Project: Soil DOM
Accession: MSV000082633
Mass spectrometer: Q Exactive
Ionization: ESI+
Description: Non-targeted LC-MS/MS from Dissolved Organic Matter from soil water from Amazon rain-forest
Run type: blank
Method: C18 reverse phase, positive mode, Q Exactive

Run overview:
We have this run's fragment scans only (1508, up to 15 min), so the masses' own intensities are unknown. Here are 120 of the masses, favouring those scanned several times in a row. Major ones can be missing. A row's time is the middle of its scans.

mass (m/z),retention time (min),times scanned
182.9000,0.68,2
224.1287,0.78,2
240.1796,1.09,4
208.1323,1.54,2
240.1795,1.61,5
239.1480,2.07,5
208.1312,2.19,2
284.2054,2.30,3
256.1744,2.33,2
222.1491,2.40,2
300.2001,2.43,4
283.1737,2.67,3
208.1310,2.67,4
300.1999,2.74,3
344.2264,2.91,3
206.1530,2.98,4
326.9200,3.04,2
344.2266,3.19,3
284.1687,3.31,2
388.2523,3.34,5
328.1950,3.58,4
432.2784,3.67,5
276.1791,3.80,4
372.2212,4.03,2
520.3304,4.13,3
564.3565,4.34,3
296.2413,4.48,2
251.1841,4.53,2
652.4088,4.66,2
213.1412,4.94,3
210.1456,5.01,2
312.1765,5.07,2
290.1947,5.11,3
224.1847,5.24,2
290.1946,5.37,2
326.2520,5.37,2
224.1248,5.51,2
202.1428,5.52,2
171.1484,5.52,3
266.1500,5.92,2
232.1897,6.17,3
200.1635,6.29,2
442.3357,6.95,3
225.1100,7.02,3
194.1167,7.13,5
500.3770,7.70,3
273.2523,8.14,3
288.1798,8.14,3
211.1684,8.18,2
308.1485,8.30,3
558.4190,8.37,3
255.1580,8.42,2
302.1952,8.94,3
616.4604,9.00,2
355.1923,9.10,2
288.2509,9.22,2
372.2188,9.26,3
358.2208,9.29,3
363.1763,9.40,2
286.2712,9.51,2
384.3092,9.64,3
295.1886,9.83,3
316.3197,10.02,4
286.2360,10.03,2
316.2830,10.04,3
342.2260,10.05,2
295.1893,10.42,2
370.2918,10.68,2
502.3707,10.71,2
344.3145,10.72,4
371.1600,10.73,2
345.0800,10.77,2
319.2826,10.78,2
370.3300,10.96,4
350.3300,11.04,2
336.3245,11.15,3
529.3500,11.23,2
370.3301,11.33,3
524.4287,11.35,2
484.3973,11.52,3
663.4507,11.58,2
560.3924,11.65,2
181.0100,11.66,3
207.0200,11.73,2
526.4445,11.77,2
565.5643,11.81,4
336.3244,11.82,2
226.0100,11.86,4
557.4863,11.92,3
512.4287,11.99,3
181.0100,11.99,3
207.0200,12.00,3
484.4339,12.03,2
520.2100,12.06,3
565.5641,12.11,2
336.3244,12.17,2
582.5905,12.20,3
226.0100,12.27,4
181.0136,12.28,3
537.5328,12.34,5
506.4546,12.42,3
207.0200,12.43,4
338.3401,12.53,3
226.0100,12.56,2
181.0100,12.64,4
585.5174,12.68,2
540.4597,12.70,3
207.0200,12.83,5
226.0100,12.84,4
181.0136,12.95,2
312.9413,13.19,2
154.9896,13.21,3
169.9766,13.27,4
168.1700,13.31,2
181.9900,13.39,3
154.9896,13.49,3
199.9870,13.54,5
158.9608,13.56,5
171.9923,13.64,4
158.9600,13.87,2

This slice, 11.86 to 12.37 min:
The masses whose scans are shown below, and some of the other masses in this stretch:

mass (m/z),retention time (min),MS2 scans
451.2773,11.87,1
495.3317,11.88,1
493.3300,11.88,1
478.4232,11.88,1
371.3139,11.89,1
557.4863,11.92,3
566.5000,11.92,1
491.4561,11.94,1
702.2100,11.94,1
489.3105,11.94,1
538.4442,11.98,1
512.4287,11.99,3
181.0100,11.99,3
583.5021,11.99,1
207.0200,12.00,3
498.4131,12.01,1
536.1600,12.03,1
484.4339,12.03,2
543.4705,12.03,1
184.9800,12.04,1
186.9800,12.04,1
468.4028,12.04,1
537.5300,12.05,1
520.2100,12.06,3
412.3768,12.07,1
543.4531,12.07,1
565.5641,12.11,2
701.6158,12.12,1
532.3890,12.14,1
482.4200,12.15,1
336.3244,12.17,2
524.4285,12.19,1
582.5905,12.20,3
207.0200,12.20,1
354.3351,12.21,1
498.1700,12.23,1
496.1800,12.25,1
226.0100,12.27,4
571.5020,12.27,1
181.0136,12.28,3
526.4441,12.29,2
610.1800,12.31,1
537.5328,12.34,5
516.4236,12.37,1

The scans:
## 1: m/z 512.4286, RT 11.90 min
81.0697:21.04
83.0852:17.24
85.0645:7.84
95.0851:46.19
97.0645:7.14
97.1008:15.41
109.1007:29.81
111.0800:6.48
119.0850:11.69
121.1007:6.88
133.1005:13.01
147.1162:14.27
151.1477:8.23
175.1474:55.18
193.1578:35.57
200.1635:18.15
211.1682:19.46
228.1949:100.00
Ion formula probably C30H58NO5+.
Peak formulas, by exact mass:
228.1949 C13H26NO2+
211.1682 C13H23O2+
200.1635 C11H22NO2+
193.1578 C13H21O+
175.1474 C13H19+
151.1477 C11H19+
147.1162 C11H15+
133.1005 C10H13+
121.1007 C9H13+
119.0850 C9H11+
111.0800 C7H11O+
109.1007 C8H13+
97.1008 C7H13+
97.0645 C6H9O+
95.0851 C7H11+
85.0645 C5H9O+
83.0852 C6H11+
81.0697 C6H9+

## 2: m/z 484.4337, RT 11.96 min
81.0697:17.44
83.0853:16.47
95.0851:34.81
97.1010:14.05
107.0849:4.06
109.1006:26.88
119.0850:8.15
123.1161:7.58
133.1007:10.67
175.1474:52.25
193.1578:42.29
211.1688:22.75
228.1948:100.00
The ion is C29H58NO4+.
Peak formulas, by exact mass:
228.1948 C13H26NO2+
211.1688 C13H23O2+
193.1578 C13H21O+
175.1474 C13H19+
133.1007 C10H13+
123.1161 C9H15+
119.0850 C9H11+
109.1006 C8H13+
107.0849 C8H11+
97.1010 C7H13+
95.0851 C7H11+
83.0853 C6H11+
81.0697 C6H9+

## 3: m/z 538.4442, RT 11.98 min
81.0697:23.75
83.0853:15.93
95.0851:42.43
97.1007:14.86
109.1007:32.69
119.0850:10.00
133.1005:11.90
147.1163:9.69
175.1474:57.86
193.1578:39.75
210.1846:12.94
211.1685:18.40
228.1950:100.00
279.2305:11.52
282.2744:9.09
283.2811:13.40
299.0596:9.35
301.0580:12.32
The ion is C32H60NO5+.
Peak formulas, by exact mass:
279.2305 C18H31O2+
228.1950 C13H26NO2+
211.1685 C13H23O2+
210.1846 C13H24NO+
193.1578 C13H21O+
175.1474 C13H19+
147.1163 C11H15+
133.1005 C10H13+
119.0850 C9H11+
109.1007 C8H13+
97.1007 C7H13+
95.0851 C7H11+
83.0853 C6H11+
81.0697 C6H9+

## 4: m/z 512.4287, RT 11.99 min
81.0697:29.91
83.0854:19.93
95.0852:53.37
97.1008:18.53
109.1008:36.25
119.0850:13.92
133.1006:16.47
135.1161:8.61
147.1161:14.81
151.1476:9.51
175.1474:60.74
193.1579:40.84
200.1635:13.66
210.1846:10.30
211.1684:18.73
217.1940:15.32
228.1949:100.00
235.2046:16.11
Ion formula probably C30H58NO5+.
Peak formulas, by exact mass:
235.2046 C16H27O+
228.1949 C13H26NO2+
217.1940 C16H25+
211.1684 C13H23O2+
210.1846 C13H24NO+
200.1635 C11H22NO2+
193.1579 C13H21O+
175.1474 C13H19+
151.1476 C11H19+
147.1161 C11H15+
135.1161 C10H15+
133.1006 C10H13+
119.0850 C9H11+
109.1008 C8H13+
97.1008 C7H13+
95.0852 C7H11+
83.0854 C6H11+
81.0697 C6H9+

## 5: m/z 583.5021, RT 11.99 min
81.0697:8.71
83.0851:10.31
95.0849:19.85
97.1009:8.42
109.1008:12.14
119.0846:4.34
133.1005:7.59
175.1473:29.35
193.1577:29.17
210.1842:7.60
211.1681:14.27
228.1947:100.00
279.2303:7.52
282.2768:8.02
Ion formula probably C34H67N2O5+. Another ion of the same compound would help confirm this.
Peak formulas, by exact mass:
279.2303 C18H31O2+
228.1947 C13H26NO2+
211.1681 C13H23O2+
210.1842 C13H24NO+
193.1577 C13H21O+
175.1473 C13H19+
133.1005 C10H13+
119.0846 C9H11+
109.1008 C8H13+
97.1009 C7H13+
95.0849 C7H11+
83.0851 C6H11+
81.0697 C6H9+

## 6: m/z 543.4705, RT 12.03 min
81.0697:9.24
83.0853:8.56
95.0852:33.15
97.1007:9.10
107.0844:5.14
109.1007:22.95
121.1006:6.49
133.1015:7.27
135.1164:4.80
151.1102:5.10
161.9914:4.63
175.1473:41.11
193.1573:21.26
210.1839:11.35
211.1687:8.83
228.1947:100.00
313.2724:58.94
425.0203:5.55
Precursor ion composition C31H63N2O5+; no structure assigned.
Peak formulas, by exact mass:
313.2724 C19H37O3+
228.1947 C13H26NO2+
211.1687 C13H23O2+
210.1839 C13H24NO+
193.1573 C13H21O+
175.1473 C13H19+
151.1102 C10H15O+
135.1164 C10H15+
133.1015 C10H13+
121.1006 C9H13+
109.1007 C8H13+
107.0844 C8H11+
97.1007 C7H13+
95.0852 C7H11+
83.0853 C6H11+
81.0697 C6H9+

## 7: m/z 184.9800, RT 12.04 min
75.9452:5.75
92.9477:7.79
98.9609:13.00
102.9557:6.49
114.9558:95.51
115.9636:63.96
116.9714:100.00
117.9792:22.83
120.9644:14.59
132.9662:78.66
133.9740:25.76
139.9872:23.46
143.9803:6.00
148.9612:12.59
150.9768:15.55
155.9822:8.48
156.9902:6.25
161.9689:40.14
Reads as inorganic or metal-containing ion.

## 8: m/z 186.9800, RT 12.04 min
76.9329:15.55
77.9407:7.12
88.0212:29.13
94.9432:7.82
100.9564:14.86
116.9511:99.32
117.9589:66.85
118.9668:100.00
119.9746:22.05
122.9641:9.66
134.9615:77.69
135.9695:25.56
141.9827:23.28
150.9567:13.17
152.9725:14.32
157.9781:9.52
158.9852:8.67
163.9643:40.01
Reads as inorganic or metal-containing ion.

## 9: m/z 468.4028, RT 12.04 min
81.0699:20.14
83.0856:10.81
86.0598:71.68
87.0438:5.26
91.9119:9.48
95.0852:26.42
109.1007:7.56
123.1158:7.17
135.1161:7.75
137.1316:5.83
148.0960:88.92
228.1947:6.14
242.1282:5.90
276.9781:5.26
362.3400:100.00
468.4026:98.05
C28H54NO4+; most likely C28H53NO4 as [M+H]+. No structure assigned.
Peak formulas, by exact mass:
468.4026 C28H54NO4+ (precursor)
362.3400 C24H44NO+
228.1947 C13H26NO2+
148.0960 C6H14NO3+
137.1316 C10H17+
135.1161 C10H15+
123.1158 C9H15+
109.1007 C8H13+
95.0852 C7H11+
87.0438 C4H7O2+
86.0598 C4H8NO+
83.0856 C6H11+
81.0699 C6H9+
Possible structures for C28H53NO4 [M+H]+ (probability):
CCCCCC=CCC=CCCCCCCCCCCCC(=O)NCCOCCOCCO (in silico) (0.10)
none of these (0.90)

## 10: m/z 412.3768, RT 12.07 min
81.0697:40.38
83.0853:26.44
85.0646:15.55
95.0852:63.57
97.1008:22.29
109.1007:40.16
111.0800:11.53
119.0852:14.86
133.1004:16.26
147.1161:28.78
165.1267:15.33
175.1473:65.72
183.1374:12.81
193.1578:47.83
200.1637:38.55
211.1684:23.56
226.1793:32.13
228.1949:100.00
C25H50NO3+; most likely C25H49NO3 as [M+H]+. No structure assigned. This scan alone may not settle the call.
Peak formulas, by exact mass:
228.1949 C13H26NO2+
226.1793 C13H24NO2+
211.1684 C13H23O2+
200.1637 C11H22NO2+
193.1578 C13H21O+
183.1374 C11H19O2+
175.1473 C13H19+
165.1267 C11H17O+
147.1161 C11H15+
133.1004 C10H13+
119.0852 C9H11+
111.0800 C7H11O+
109.1007 C8H13+
97.1008 C7H13+
95.0852 C7H11+
85.0646 C5H9O+
83.0853 C6H11+
81.0697 C6H9+
Possible structures for C25H49NO3 [M+H]+ (probability):
CCCCCCCCCCCCOC(=O)CCCCCCCCCCCC(N)=O (in silico) (0.08)
CCCCCCCCCCCCNC(=O)CCCCCCCCCCCC(=O)O (in silico) (0.07)
none of these (0.85)

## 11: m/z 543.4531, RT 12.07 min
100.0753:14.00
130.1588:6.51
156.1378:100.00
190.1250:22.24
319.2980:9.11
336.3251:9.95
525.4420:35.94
Ion formula probably C31H63N2O3S+.
Peak formulas, by exact mass:
525.4420 C31H61N2O2S+ loss of H2O
336.3251 C22H42NO+
319.2980 C22H39O+
190.1250 C9H20NOS+
156.1378 C9H18NO+
130.1588 C8H20N+
100.0753 C5H10NO+

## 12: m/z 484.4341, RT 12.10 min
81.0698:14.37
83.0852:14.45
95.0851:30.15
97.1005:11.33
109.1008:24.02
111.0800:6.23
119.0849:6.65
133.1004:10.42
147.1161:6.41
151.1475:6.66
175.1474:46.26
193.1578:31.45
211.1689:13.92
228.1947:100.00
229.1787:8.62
The ion is C29H58NO4+.
Peak formulas, by exact mass:
229.1787 C13H25O3+
228.1947 C13H26NO2+
211.1689 C13H23O2+
193.1578 C13H21O+
175.1474 C13H19+
151.1475 C11H19+
147.1161 C11H15+
133.1004 C10H13+
119.0849 C9H11+
111.0800 C7H11O+
109.1008 C8H13+
97.1005 C7H13+
95.0851 C7H11+
83.0852 C6H11+
81.0698 C6H9+

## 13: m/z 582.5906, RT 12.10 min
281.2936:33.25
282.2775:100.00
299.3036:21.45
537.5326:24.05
[M+NH4]+ of C36H72N2O2; a weak lead is N-[2-(hexadecanoylamino)ethyl]octadecanamide, CCCCCCCCCCCCCCCCCC(=O)NCCNC(=O)CCCCCCCCCCCCCCC or something close to it.
Peak formulas, by exact mass:
537.5326 C34H69N2O2+ loss of C2H7N
299.3036 C18H39N2O+
282.2775 C18H36NO+
281.2936 C18H37N2+

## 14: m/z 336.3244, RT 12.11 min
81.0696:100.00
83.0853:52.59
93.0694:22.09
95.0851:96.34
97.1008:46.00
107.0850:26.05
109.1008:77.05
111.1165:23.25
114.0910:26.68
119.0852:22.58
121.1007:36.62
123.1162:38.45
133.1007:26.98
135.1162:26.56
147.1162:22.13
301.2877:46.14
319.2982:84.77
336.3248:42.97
C22H42NO+; most likely C22H41NO as [M+H]+. No structure assigned.
Peak formulas, by exact mass:
336.3248 C22H42NO+ (precursor)
319.2982 C22H39O+ loss of NH3
301.2877 C22H37+ loss of H2O + NH3
147.1162 C11H15+
135.1162 C10H15+
133.1007 C10H13+
123.1162 C9H15+
121.1007 C9H13+
119.0852 C9H11+
114.0910 C6H12NO+
111.1165 C8H15+
109.1008 C8H13+
107.0850 C8H11+
97.1008 C7H13+
95.0851 C7H11+
93.0694 C7H9+
83.0853 C6H11+
81.0696 C6H9+

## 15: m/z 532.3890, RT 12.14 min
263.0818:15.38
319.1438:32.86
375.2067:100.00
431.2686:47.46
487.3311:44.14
The ion is C32H55NO3P+. Class: Benzene and substituted derivatives.
Peak formulas, by exact mass:
487.3311 C30H48O3P+ loss of C2H7N
431.2686 C26H40O3P+
375.2067 C22H32O3P+
319.1438 C18H24O3P+
263.0818 C14H16O3P+

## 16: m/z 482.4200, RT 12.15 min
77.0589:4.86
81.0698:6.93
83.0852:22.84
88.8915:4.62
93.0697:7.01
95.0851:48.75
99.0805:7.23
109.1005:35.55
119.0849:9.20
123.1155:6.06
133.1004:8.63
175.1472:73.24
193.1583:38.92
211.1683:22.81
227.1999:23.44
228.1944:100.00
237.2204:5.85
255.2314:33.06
By mass alone: 133.1004 C10H13+, 119.0849 C9H11+, 109.1005 C8H13+, 99.0805 C6H11O+, 95.0851 C7H11+, 93.0697 C7H9+, 83.0852 C6H11+, 81.0698 C6H9+. No formula scored well. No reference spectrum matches.

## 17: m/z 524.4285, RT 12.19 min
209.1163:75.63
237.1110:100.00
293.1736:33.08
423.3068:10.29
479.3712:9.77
C31H58NO5+; most likely C31H54O5 as [M+NH4]+. No structure assigned.
Peak formulas, by exact mass:
479.3712 C29H51O5+ loss of C2H7N
237.1110 C13H17O4+
209.1163 C12H17O3+

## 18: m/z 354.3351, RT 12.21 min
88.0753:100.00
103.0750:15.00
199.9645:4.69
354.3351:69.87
C22H44NO2+; most likely C22H43NO2 as [M+H]+. No structure assigned.
Peak formulas, by exact mass:
354.3351 C22H44NO2+ (precursor)
103.0750 C5H11O2+
88.0753 C4H10NO+
Possible structures for C22H43NO2 [M+H]+ (probability):
1-morpholin-4-yloctadecan-1-one, CCCCCCCCCCCCCCCCCC(=O)N1CCOCC1 (0.27)
none of these (0.73)

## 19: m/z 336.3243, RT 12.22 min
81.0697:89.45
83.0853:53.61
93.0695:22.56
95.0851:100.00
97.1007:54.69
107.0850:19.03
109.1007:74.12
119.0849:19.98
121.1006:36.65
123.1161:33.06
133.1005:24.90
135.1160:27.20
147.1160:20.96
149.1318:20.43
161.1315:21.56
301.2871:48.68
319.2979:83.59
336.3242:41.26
The ion is C22H42NO+.
Peak formulas, by exact mass:
336.3242 C22H42NO+ (precursor)
319.2979 C22H39O+ loss of NH3
301.2871 C22H37+ loss of H2O + NH3
161.1315 C12H17+
149.1318 C11H17+
147.1160 C11H15+
135.1160 C10H15+
133.1005 C10H13+
123.1161 C9H15+
121.1006 C9H13+
119.0849 C9H11+
109.1007 C8H13+
107.0850 C8H11+
97.1007 C7H13+
95.0851 C7H11+
93.0695 C7H9+
83.0853 C6H11+
81.0697 C6H9+

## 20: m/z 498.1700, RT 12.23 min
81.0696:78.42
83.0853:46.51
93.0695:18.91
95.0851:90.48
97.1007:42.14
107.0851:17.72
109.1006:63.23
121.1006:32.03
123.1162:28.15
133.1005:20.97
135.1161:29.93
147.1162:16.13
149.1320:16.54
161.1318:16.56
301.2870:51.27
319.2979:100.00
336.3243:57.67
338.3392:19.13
By mass alone: 161.1318 C12H17+, 149.1320 C11H17+, 147.1162 C11H15+, 135.1161 C10H15+, 133.1005 C10H13+, 123.1162 C9H15+, 121.1006 C9H13+, 109.1006 C8H13+, 107.0851 C8H11+, 97.1007 C7H13+, 95.0851 C7H11+, 93.0695 C7H9+, 83.0853 C6H11+, 81.0696 C6H9+. No formula scored well. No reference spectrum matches.

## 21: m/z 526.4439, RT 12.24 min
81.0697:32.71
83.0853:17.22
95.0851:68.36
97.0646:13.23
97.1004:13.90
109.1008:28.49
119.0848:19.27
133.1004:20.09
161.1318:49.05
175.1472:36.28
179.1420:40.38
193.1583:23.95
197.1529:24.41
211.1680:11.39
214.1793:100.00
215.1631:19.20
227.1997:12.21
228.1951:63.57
The ion is C31H60NO5+.
Peak formulas, by exact mass:
228.1951 C13H26NO2+
227.1997 C14H27O2+
215.1631 C12H23O3+
214.1793 C12H24NO2+
211.1680 C13H23O2+
197.1529 C12H21O2+
193.1583 C13H21O+
179.1420 C12H19O+
175.1472 C13H19+
161.1318 C12H17+
133.1004 C10H13+
119.0848 C9H11+
109.1008 C8H13+
97.1004 C7H13+
97.0646 C6H9O+
95.0851 C7H11+
83.0853 C6H11+
81.0697 C6H9+

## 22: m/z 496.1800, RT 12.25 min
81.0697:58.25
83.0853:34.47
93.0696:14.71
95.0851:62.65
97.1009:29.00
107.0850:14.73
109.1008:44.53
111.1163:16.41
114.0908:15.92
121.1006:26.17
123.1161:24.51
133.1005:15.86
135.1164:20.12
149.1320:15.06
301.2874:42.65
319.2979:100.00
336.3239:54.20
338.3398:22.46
By mass alone: 149.1320 C11H17+, 135.1164 C10H15+, 133.1005 C10H13+, 123.1161 C9H15+, 121.1006 C9H13+, 114.0908 C6H12NO+, 111.1163 C8H15+, 109.1008 C8H13+, 107.0850 C8H11+, 97.1009 C7H13+, 95.0851 C7H11+, 93.0696 C7H9+, 83.0853 C6H11+, 81.0697 C6H9+. No formula scored well. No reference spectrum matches.

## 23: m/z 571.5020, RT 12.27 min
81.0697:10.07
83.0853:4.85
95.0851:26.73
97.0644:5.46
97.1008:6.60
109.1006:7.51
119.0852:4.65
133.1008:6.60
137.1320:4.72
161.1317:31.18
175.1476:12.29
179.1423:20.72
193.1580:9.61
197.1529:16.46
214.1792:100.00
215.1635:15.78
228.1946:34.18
Tentative formulas, best first: C33H67N2O5+ 0.80. Assuming C33H67N2O5+: assigned product ions: 228.1946 C13H26NO2+, 215.1635 C12H23O3+, 214.1792 C12H24NO2+, 197.1529 C12H21O2+, 193.1580 C13H21O+, 179.1423 C12H19O+, 175.1476 C13H19+, 161.1317 C12H17+, 137.1320 C10H17+, 133.1008 C10H13+, 119.0852 C9H11+, 109.1006 C8H13+, 97.1008 C7H13+, 97.0644 C6H9O+, 95.0851 C7H11+, 83.0853 C6H11+, 81.0697 C6H9+. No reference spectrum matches.

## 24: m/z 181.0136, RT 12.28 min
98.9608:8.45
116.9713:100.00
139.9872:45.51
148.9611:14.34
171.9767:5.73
Reads as inorganic or metal-containing ion.

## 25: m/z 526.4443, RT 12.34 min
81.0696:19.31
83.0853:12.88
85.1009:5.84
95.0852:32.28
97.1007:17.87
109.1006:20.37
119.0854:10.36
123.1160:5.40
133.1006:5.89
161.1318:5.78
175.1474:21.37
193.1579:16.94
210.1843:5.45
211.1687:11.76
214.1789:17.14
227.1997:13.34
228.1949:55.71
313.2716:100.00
Ion formula probably C31H60NO5+.
Peak formulas, by exact mass:
313.2716 C19H37O3+
228.1949 C13H26NO2+
227.1997 C14H27O2+
214.1789 C12H24NO2+
211.1687 C13H23O2+
210.1843 C13H24NO+
193.1579 C13H21O+
175.1474 C13H19+
161.1318 C12H17+
133.1006 C10H13+
123.1160 C9H15+
119.0854 C9H11+
109.1006 C8H13+
97.1007 C7H13+
95.0852 C7H11+
85.1009 C6H13+
83.0853 C6H11+
81.0696 C6H9+

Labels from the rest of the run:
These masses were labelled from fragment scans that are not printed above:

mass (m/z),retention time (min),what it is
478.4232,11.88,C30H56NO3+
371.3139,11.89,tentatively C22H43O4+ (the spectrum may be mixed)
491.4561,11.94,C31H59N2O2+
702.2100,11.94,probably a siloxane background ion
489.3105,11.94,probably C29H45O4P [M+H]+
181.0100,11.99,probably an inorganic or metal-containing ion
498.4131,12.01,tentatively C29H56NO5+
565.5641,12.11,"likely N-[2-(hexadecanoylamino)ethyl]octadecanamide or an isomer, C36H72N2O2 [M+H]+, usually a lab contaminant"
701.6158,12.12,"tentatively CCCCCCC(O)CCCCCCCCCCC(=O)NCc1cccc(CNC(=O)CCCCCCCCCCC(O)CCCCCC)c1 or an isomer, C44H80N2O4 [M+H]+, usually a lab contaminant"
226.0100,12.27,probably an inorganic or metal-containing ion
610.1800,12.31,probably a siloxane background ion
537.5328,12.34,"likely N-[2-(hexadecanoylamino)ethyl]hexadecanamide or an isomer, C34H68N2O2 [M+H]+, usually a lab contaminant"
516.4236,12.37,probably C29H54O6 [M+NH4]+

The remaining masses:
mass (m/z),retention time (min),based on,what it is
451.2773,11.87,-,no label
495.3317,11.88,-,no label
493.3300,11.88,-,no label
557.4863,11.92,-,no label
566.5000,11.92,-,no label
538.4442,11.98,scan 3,C32H60NO5+
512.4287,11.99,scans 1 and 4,tentatively C30H58NO5+
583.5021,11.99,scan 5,tentatively C34H67N2O5+
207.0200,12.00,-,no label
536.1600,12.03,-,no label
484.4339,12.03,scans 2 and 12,C29H58NO4+
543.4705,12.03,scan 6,C31H63N2O5+
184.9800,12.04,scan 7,probably an inorganic or metal-containing ion
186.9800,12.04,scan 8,probably an inorganic or metal-containing ion
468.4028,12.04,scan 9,probably C28H53NO4 [M+H]+
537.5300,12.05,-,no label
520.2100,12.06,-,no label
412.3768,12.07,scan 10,probably C25H49NO3 [M+H]+
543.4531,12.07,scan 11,tentatively C31H63N2O3S+
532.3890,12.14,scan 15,C32H55NO3P+
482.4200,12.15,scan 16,no label
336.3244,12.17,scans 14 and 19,probably C22H41NO [M+H]+
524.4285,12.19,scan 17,probably C31H54O5 [M+NH4]+
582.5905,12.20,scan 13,"tentatively N-[2-(hexadecanoylamino)ethyl]octadecanamide or an isomer, C36H72N2O2 [M+NH4]+, usually a lab contaminant"
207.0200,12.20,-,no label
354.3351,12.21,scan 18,probably C22H43NO2 [M+H]+
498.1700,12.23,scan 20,no label
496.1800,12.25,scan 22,no label
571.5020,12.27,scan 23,no label
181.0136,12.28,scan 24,probably an inorganic or metal-containing ion
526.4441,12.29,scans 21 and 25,C31H60NO5+